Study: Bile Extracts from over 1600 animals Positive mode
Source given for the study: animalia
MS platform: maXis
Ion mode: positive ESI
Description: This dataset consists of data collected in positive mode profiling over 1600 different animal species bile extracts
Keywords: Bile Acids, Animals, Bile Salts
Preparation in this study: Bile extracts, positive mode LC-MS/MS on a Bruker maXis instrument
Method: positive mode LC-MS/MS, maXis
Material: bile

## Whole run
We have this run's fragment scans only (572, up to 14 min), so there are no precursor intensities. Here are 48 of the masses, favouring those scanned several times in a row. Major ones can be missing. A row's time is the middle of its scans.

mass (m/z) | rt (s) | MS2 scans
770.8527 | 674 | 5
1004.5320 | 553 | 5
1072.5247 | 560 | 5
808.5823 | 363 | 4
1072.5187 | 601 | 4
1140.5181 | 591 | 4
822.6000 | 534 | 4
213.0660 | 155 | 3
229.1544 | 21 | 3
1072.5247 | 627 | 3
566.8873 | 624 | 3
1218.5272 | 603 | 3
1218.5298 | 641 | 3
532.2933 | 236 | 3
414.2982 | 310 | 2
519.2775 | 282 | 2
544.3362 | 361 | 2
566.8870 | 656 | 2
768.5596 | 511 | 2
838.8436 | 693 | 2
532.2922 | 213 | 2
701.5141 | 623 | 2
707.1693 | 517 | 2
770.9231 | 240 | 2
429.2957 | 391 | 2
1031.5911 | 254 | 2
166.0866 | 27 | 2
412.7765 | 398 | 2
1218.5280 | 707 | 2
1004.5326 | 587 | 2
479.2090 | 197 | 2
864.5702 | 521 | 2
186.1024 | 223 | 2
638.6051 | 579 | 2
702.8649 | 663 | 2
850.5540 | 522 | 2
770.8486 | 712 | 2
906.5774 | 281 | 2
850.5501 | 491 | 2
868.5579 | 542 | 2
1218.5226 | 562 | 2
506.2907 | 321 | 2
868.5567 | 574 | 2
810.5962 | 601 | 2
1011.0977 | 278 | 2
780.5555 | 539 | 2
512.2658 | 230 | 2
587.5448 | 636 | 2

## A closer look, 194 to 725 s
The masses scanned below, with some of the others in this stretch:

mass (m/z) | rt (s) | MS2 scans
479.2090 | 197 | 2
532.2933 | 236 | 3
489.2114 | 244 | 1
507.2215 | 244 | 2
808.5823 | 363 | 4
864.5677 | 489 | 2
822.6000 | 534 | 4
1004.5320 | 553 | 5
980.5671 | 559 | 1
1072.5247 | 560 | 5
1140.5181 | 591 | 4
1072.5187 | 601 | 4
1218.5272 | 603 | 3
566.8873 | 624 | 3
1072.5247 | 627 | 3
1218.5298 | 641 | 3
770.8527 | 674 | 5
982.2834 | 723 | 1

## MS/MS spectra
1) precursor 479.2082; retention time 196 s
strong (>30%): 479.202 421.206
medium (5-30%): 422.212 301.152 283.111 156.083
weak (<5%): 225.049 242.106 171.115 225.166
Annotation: No confident match or formula.

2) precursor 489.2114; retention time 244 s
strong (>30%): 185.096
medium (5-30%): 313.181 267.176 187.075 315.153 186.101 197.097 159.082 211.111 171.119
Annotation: Best ion formula, uncertain: C26H33O9+. (p = 0.80).
Fragment ions: 313.181: C20H25O3+; 267.176: C19H23O+; 211.111: C15H15O+; 197.097: C14H13O+; 187.075: C12H11O2+; 185.096: C13H13O+; 159.082: C11H11O+

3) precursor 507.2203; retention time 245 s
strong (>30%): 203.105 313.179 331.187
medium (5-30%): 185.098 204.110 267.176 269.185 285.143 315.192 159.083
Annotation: Best ion formula, uncertain: C26H35O10+. (p = 0.86).
Fragment ions: 331.187: C20H27O4+; 315.192: C20H27O3+; 313.179: C20H25O3+; 267.176: C19H23O+; 203.105: C13H15O2+
Chance of each structure for C26H34O10 [M+H]+: 0.18 COc1ccc2c(c1)CC(CO)C(COC1OC(CO)C(O)C(O)C1O)C2c1ccc(O)c(OC)c1; 0.82 none of these

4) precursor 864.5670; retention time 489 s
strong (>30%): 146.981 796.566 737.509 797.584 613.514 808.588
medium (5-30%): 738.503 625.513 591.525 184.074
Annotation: Best ion formula, uncertain: C46H84NNaO10P+. This ion alone may not settle the call. (p = 0.50).
Fragment ions: 146.981: C2H5NaO4P+

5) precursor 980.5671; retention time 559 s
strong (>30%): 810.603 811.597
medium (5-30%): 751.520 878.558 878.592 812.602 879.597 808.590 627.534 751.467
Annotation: [M+Na]+ of C53H83NO14; best candidate, uncertain: 001, RAD, COC1CC2CCC(C)C(O)(O2)C(=O)C(=O)N2CCCCC2C(=O)OC(C(C)CC2CCC(OCCO)C(OC)C2)CC(=O)C(C)C=C(C)C(O)C(OC)C(=O)C(C)CC(C)C=CC=CC=C1C. (p = 0.58).
Chance of each structure for C53H83NO14 [M+Na]+: 0.58 001, RAD, COC1CC2CCC(C)C(O)(O2)C(=O)C(=O)N2CCCCC2C(=O)OC(C(C)CC2CCC(OCCO)C(OC)C2)CC(=O)C(C)C=C(C)C(O)C(OC)C(=O)C(C)CC(C)C=CC=CC=C1C; 0.42 none of these

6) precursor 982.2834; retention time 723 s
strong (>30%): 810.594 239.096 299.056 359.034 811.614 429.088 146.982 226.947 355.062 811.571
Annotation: Likely siloxane background ion. A better scan would help confirm this. (p = 0.91)

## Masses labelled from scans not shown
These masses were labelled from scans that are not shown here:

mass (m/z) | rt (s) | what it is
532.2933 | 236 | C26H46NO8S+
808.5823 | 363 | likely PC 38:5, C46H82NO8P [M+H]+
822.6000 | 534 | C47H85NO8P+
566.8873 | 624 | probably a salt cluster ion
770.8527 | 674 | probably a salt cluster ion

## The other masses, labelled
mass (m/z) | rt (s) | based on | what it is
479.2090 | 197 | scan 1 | not assigned
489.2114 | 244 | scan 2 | tentatively C26H33O9+
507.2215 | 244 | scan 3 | tentatively C26H35O10+
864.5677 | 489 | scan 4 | tentatively C46H84NNaO10P+
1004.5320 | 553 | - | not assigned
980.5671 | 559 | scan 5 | tentatively 001, RAD, C53H83NO14 [M+Na]+
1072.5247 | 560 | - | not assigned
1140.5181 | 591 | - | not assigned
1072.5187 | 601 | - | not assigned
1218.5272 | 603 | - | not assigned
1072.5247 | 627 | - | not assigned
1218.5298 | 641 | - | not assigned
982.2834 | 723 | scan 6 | probably a siloxane background ion